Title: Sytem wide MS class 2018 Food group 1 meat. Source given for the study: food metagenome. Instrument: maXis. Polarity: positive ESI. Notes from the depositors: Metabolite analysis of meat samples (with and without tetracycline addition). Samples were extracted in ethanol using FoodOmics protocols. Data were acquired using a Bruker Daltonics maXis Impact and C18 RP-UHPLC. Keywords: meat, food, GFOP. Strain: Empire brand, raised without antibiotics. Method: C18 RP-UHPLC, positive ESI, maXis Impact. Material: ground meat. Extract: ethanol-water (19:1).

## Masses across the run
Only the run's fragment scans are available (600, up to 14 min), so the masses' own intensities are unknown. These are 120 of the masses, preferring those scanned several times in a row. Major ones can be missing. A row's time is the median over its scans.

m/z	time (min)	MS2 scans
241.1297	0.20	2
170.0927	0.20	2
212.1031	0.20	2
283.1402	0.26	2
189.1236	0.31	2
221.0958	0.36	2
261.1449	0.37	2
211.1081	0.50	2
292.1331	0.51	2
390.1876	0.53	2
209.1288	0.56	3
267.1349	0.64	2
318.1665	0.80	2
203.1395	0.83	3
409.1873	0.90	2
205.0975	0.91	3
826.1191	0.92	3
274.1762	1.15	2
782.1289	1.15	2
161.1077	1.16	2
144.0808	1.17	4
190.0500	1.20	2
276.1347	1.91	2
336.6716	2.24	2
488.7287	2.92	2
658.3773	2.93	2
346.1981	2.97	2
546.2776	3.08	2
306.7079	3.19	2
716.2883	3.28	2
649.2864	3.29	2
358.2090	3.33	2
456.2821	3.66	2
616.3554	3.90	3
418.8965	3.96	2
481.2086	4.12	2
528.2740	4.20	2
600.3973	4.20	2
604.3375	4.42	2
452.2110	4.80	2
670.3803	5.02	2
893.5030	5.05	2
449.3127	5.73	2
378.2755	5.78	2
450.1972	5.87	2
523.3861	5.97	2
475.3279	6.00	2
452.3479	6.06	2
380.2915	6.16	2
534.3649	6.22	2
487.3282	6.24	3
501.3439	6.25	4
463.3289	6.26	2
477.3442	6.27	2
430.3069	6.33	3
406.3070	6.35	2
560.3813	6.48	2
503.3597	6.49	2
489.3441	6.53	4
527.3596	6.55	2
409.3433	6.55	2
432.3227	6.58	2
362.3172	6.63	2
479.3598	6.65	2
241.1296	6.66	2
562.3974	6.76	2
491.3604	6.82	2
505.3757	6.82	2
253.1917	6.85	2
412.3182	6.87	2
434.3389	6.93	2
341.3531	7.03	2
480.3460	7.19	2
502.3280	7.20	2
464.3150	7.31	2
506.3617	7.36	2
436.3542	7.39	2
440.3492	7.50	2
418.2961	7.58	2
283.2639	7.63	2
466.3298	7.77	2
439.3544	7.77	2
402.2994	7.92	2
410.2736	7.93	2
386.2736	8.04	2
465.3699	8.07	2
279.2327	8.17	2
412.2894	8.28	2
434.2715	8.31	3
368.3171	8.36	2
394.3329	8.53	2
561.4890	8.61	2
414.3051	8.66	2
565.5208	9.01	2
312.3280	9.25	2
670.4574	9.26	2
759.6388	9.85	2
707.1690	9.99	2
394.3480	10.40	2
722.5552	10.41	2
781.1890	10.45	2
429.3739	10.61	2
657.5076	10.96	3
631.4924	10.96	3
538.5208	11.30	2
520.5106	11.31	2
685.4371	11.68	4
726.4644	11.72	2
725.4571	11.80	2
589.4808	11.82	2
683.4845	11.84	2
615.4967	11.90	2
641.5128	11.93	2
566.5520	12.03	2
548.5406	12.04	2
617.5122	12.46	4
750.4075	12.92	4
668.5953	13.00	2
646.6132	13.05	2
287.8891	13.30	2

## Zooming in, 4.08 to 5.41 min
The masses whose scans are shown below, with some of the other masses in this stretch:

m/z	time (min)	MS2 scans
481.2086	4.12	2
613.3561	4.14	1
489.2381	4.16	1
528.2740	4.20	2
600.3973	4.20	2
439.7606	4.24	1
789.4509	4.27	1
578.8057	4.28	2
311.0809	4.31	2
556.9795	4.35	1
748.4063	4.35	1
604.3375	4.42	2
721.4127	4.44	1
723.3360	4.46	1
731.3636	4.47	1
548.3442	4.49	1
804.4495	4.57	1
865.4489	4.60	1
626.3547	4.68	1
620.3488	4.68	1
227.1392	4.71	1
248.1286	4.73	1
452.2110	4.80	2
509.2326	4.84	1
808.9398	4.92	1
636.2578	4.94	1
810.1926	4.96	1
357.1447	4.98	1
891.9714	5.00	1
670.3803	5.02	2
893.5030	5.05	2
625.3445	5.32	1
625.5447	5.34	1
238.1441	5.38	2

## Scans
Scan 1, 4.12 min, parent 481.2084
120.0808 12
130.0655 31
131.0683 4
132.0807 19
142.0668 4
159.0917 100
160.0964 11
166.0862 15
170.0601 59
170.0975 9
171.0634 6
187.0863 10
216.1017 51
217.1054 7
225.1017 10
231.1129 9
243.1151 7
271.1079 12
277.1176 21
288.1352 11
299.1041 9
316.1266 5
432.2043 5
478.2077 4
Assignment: [M+H]+ of C25H28N4O6; probably NC(Cc1c[nH]c2ccccc12)C(=O)NC(CCC(=O)O)C(=O)NC(Cc1ccccc1)C(=O)O or a near isomer.
Annotated peaks: 299.1041 C16H15N2O4+; 288.1352 C15H18N3O3+; 277.1176 C14H17N2O4+; 271.1079 C15H15N2O3+; 231.1129 C13H15N2O2+; 225.1017 C14H13N2O+; 216.1017 C13H14NO2+; 187.0863 C11H11N2O+; 170.0975 C12H12N+; 170.0601 C11H8NO+; 166.0862 C9H12NO2+; 159.0917 C10H11N2+; 132.0807 C9H10N+; 130.0655 C9H8N+; 120.0808 C8H10N+

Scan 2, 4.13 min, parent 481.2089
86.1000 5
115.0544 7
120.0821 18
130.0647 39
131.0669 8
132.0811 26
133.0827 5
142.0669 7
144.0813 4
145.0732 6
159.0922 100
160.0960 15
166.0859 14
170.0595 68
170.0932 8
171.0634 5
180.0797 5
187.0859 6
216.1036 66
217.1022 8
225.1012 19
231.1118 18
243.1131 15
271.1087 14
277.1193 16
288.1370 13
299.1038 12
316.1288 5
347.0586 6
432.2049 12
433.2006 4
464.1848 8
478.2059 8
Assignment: [M+H]+ of C25H28N4O6; probably NC(Cc1c[nH]c2ccccc12)C(=O)NC(CCC(=O)O)C(=O)NC(Cc1ccccc1)C(=O)O or a near isomer.
Annotated peaks: 464.1848 C25H26N3O6+ (loss of NH3); 316.1288 C16H18N3O4+; 299.1038 C16H15N2O4+; 277.1193 C14H17N2O4+; 271.1087 C15H15N2O3+; 243.1131 C14H15N2O2+; 225.1012 C11H15NO4+•; 217.1022 C17H13+; 170.0932 C7H12N3O2+; 166.0859 C9H12NO2+; 159.0922 C10H11N2+; 145.0732 C4H9N4O2+; 144.0813 C10H10N+; 132.0811 C9H10N+; 130.0647 C9H8N+; 115.0544 C9H7+

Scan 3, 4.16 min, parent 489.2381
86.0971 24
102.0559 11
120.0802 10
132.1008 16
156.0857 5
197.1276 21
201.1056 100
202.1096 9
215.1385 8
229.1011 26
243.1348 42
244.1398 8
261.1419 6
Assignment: Low-mass fragments fit 102.0559 C4H8NO2+, 86.0971 C5H12N+.

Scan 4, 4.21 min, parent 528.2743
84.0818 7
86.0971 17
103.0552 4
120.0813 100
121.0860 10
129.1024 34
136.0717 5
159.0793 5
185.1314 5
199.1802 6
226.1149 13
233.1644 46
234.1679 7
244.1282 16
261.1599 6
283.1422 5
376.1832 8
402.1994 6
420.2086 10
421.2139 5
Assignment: Low-mass fragments fit 120.0813 C8H10N+, 86.0971 C5H12N+, 84.0818 C5H10N+.

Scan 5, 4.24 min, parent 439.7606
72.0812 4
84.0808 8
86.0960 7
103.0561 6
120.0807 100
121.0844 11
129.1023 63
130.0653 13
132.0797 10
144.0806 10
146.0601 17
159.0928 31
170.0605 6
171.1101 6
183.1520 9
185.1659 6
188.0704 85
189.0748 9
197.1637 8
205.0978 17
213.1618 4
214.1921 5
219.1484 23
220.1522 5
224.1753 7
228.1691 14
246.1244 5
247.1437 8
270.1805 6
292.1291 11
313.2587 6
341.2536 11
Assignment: Low-mass fragments fit 144.0806 C10H10N+, 130.0653 C9H8N+, 120.0807 C8H10N+, 86.0960 C5H12N+, 84.0808 C5H10N+.

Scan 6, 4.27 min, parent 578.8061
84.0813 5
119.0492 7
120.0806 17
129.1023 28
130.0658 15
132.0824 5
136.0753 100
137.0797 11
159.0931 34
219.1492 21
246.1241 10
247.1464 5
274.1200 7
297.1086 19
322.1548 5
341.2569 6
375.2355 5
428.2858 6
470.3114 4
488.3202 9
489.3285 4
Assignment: Low-mass fragments fit 130.0658 C9H8N+, 120.0806 C8H10N+, 84.0813 C5H10N+.

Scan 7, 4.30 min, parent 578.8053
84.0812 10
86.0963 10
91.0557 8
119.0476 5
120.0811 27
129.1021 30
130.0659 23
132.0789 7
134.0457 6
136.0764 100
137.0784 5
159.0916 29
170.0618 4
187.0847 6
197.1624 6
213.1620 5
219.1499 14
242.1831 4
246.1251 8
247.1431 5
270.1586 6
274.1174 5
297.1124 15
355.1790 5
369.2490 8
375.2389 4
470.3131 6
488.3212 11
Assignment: Low-mass fragments fit 159.0916 C10H11N2+, 136.0764 C8H10NO+, 130.0659 C9H8N+, 120.0811 C8H10N+, 86.0963 C5H12N+, 84.0812 C5H10N+.

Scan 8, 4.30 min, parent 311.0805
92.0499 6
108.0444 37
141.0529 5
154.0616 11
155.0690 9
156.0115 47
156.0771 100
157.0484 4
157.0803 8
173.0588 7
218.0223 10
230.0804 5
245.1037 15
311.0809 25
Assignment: [M+H]+ of C12H14N4O4S, probably Sulfadimethoxine, COc1cc(NS(=O)(=O)c2ccc(N)cc2)nc(OC)n1. Likely class: Benzene and substituted derivatives.
Structure candidates for C12H14N4O4S [M+H]+, most likely first: 0.79 Sulfadimethoxine, COc1cc(NS(=O)(=O)c2ccc(N)cc2)nc(OC)n1; 0.09 sulphamoprine, COc1cc(OC)nc(NS(=O)(=O)c2ccc(N)cc2)n1; 0.05 Sulfadoxine, COc1ncnc(NS(=O)(=O)c2ccc(N)cc2)c1OC; 0.07 none of these
Annotated peaks: 311.0809 C12H15N4O4S+ (precursor); 245.1037 C12H13N4O2+ (loss of H2O2S); 156.0771 C6H10N3O2+ (*Nc1cc(OC)nc(OC)n1); 156.0115 C6H6NO2S+ (*S(=O)(=O)c1ccc(N)cc1); 154.0616 C6H8N3O2+ (*Nc1cc(OC)nc(OC)n1); 108.0444 C6H6NO+; 92.0499 C6H6N+ (*c1ccc(N)cc1)

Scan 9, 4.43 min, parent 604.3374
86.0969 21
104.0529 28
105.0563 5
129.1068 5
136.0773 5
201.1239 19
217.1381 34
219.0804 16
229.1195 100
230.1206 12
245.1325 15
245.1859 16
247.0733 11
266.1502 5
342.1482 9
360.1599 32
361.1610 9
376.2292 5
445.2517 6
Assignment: Ion C27H50N5O8S+, likely [M+H]+ of C27H49N5O8S; structure open.
Annotated peaks: 445.2517 C25H37N2O3S+; 360.1599 C15H26N3O5S+; 342.1482 C15H24N3O4S+; 266.1502 C13H20N3O3+; 247.0733 C7H13N5O3S+•; 245.1859 C12H25N2O3+; 229.1195 C10H17N2O4+; 217.1381 C10H21N2OS+; 201.1239 C9H17N2O3+; 104.0529 C4H10NS+; 86.0969 C5H12N+

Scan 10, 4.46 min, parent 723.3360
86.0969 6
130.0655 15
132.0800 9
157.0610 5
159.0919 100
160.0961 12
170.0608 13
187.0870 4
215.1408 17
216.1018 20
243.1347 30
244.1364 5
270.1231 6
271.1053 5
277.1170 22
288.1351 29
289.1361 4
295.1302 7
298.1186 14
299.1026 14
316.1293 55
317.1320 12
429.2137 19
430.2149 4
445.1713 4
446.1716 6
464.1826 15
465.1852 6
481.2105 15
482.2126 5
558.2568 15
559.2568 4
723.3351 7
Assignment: Ion C36H47N6O10+, likely [M+H]+ of C36H46N6O10; structure open.
Structure candidates for C36H46N6O10 [M+H]+, most likely first: 0.45 CCC(C)C(N)C(=O)NC(CCC(=O)O)C(=O)NC(Cc1c[nH]c2ccccc12)C(=O)NC(CCC(=O)O)C(=O)NC(Cc1ccccc1)C(=O)O; 0.03 CC(C)CC(N)C(=O)NC(CCC(=O)O)C(=O)NC(Cc1c[nH]c2ccccc12)C(=O)NC(CCC(=O)O)C(=O)NC(Cc1ccccc1)C(=O)O (in silico); 0.52 none of these
Annotated peaks: 723.3351 C36H47N6O10+ (precursor); 558.2568 C27H36N5O8+; 481.2105 C25H29N4O6+; 464.1826 C25H26N3O6+; 446.1716 C25H24N3O5+; 445.1713 C21H25N4O7+; 316.1293 C16H18N3O4+; 299.1026 C16H15N2O4+; 298.1186 C16H16N3O3+; 288.1351 C15H18N3O3+; 271.1053 C10H15N4O5+; 216.1018 C13H14NO2+; 187.0870 C11H11N2O+; 170.0608 C11H8NO+; 159.0919 C10H11N2+; 157.0610 C6H9N2O3+; 130.0655 C9H8N+; 86.0969 C5H12N+

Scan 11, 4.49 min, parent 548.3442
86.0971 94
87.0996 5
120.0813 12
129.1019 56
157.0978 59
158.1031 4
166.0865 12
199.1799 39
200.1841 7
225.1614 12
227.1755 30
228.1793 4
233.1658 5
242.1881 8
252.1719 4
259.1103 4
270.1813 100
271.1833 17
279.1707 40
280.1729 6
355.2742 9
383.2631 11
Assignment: Ion C28H46N5O6+, likely [M+H]+ of C28H45N5O6; structure open.
Annotated peaks: 355.2742 C23H35N2O+; 279.1707 C15H23N2O3+; 270.1813 C13H24N3O3+; 252.1719 C13H22N3O2+; 233.1658 C14H21N2O+; 227.1755 C12H23N2O2+; 225.1614 C12H21N2O2+; 166.0865 C9H12NO2+; 157.0978 C7H13N2O2+; 129.1019 C6H13N2O+; 120.0813 C8H10N+; 86.0971 C5H12N+

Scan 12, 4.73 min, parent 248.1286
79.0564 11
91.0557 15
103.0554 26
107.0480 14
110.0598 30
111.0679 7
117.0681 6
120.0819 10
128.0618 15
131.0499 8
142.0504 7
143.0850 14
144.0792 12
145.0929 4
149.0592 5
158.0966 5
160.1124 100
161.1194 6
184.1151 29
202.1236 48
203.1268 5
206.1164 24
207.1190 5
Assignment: Ion C14H18NO3+, likely [M+H]+ of C14H17NO3; structure open. Likely class: Carboxylic acids and derivatives.
Structure candidates for C14H17NO3 [M+H]+, most likely first: 0.44 2-(4-oxopent-2-en-2-ylamino)-3-phenylpropanoic acid, CC(=O)C=C(C)NC(Cc1ccccc1)C(=O)O; 0.56 none of these
Annotated peaks: 202.1236 C13H16NO+ (loss of CH2O2); 160.1124 C11H14N+ (loss of C3H4O3); 158.0966 C11H12N+ (loss of C3H6O3); 149.0592 C9H9O2+ (loss of C5H9NO); 143.0850 C11H11+; 142.0504 C6H8NO3+; 131.0499 C9H7O+; 128.0618 C10H8+•; 120.0819 C8H10N+; 110.0598 C6H8NO+; 103.0554 C8H7+

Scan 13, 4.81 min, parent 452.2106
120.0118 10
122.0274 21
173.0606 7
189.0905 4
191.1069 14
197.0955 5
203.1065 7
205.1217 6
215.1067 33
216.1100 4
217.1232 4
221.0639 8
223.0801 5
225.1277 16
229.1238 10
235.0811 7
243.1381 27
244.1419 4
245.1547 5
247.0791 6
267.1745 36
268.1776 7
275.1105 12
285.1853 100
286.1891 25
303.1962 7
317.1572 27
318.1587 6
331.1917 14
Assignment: Ion C23H34NO6S+, likely [M+H]+ of C23H33NO6S; structure open. Likely class: Prenol lipids.
Annotated peaks: 331.1917 C20H27O4+; 317.1572 C19H25O2S+; 303.1962 C19H27O3+; 285.1853 C19H25O2+; 275.1105 C16H19O2S+; 267.1745 C19H23O+; 247.0791 C14H15O2S+; 245.1547 C16H21O2+; 243.1381 C16H19O2+; 229.1238 C15H17O2+; 225.1277 C16H17O+; 223.0801 C12H15O2S+; 221.0639 C12H13O2S+; 217.1232 C14H17O2+; 215.1067 C14H15O2+; 203.1065 C13H15O2+; 191.1069 C12H15O2+; 189.0905 C12H13O2+; 173.0606 C11H9O2+; 122.0274 C3H8NO2S+; 120.0118 C3H6NO2S+

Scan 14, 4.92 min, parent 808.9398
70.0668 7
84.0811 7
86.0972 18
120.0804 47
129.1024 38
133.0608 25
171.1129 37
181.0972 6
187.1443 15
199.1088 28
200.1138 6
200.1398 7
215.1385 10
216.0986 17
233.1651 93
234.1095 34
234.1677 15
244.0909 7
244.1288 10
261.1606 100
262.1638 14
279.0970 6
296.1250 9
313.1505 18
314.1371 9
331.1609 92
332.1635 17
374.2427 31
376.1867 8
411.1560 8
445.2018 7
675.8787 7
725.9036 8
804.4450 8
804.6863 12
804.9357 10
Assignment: Low-mass fragments fit 120.0804 C8H10N+, 86.0972 C5H12N+, 84.0811 C5H10N+.

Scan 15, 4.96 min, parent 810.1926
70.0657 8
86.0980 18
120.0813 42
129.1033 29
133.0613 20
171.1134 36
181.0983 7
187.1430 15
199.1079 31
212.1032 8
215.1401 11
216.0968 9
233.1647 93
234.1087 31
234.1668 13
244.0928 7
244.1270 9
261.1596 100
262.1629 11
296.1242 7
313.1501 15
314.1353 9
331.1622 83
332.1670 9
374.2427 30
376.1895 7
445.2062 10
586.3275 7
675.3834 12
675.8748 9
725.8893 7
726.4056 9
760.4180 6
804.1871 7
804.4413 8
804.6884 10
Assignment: Low-mass fragments fit 171.1134 C8H15N2O2+, 129.1033 C6H13N2O+, 120.0813 C8H10N+, 70.0657 C4H8N+.

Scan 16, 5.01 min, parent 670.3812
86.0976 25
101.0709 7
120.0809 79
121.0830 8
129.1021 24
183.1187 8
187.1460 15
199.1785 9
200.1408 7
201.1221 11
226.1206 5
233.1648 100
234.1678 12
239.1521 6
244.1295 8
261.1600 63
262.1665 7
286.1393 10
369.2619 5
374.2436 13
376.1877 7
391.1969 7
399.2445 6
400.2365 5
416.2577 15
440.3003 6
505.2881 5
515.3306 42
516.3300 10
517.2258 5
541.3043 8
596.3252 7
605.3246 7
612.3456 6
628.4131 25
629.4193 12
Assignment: Low-mass fragments fit 120.0809 C8H10N+, 101.0709 C4H9N2O+.

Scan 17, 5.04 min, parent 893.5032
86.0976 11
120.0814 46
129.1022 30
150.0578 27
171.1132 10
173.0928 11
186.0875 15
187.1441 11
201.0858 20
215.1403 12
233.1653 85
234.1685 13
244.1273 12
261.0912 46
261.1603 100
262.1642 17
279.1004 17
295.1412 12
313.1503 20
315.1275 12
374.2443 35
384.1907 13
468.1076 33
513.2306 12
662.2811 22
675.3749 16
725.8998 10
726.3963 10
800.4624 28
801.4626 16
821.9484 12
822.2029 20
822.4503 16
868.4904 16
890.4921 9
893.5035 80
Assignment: Low-mass fragments fit 171.1132 C8H15N2O2+, 120.0814 C8H10N+.

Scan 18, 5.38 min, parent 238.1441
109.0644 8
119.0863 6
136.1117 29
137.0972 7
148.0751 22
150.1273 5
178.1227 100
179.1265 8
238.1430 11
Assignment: Ion C13H20NO3+, likely [M+H]+ of C13H19NO3; structure open.
Annotated peaks: 238.1430 C13H20NO3+ (precursor); 178.1227 C11H16NO+ (loss of C2H4O2); 150.1273 C10H16N+ (loss of C3H4O3); 137.0972 C9H13O+; 136.1117 C9H14N+; 119.0863 C9H11+; 109.0644 C7H9O+

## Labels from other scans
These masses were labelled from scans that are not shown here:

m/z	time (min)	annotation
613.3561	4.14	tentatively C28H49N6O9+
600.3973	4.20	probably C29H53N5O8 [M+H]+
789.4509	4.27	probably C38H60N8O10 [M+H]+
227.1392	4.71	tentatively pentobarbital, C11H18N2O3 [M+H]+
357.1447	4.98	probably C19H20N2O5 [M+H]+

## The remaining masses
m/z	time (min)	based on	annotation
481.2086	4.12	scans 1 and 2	likely NC(Cc1c[nH]c2ccccc12)C(=O)NC(CCC(=O)O)C(=O)NC(Cc1ccccc1)C(=O)O or an isomer, C25H28N4O6 [M+H]+
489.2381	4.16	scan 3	unknown
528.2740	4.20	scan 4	unknown
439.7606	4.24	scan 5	unknown
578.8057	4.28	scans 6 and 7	unknown
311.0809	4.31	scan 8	likely Sulfadimethoxine, C12H14N4O4S [M+H]+, often an added standard
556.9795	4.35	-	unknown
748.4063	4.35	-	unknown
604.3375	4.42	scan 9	probably C27H49N5O8S [M+H]+
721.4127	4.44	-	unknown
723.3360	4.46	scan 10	probably C36H46N6O10 [M+H]+
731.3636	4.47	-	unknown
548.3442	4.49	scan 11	probably C28H45N5O6 [M+H]+
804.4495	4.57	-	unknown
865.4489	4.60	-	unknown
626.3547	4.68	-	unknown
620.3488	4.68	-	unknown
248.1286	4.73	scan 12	probably C14H17NO3 [M+H]+
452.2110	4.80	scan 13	probably C23H33NO6S [M+H]+
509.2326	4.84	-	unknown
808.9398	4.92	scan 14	unknown
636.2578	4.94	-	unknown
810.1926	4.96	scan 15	unknown
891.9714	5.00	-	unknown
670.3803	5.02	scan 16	unknown
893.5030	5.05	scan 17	unknown
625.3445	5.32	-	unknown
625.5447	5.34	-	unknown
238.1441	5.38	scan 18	probably C13H19NO3 [M+H]+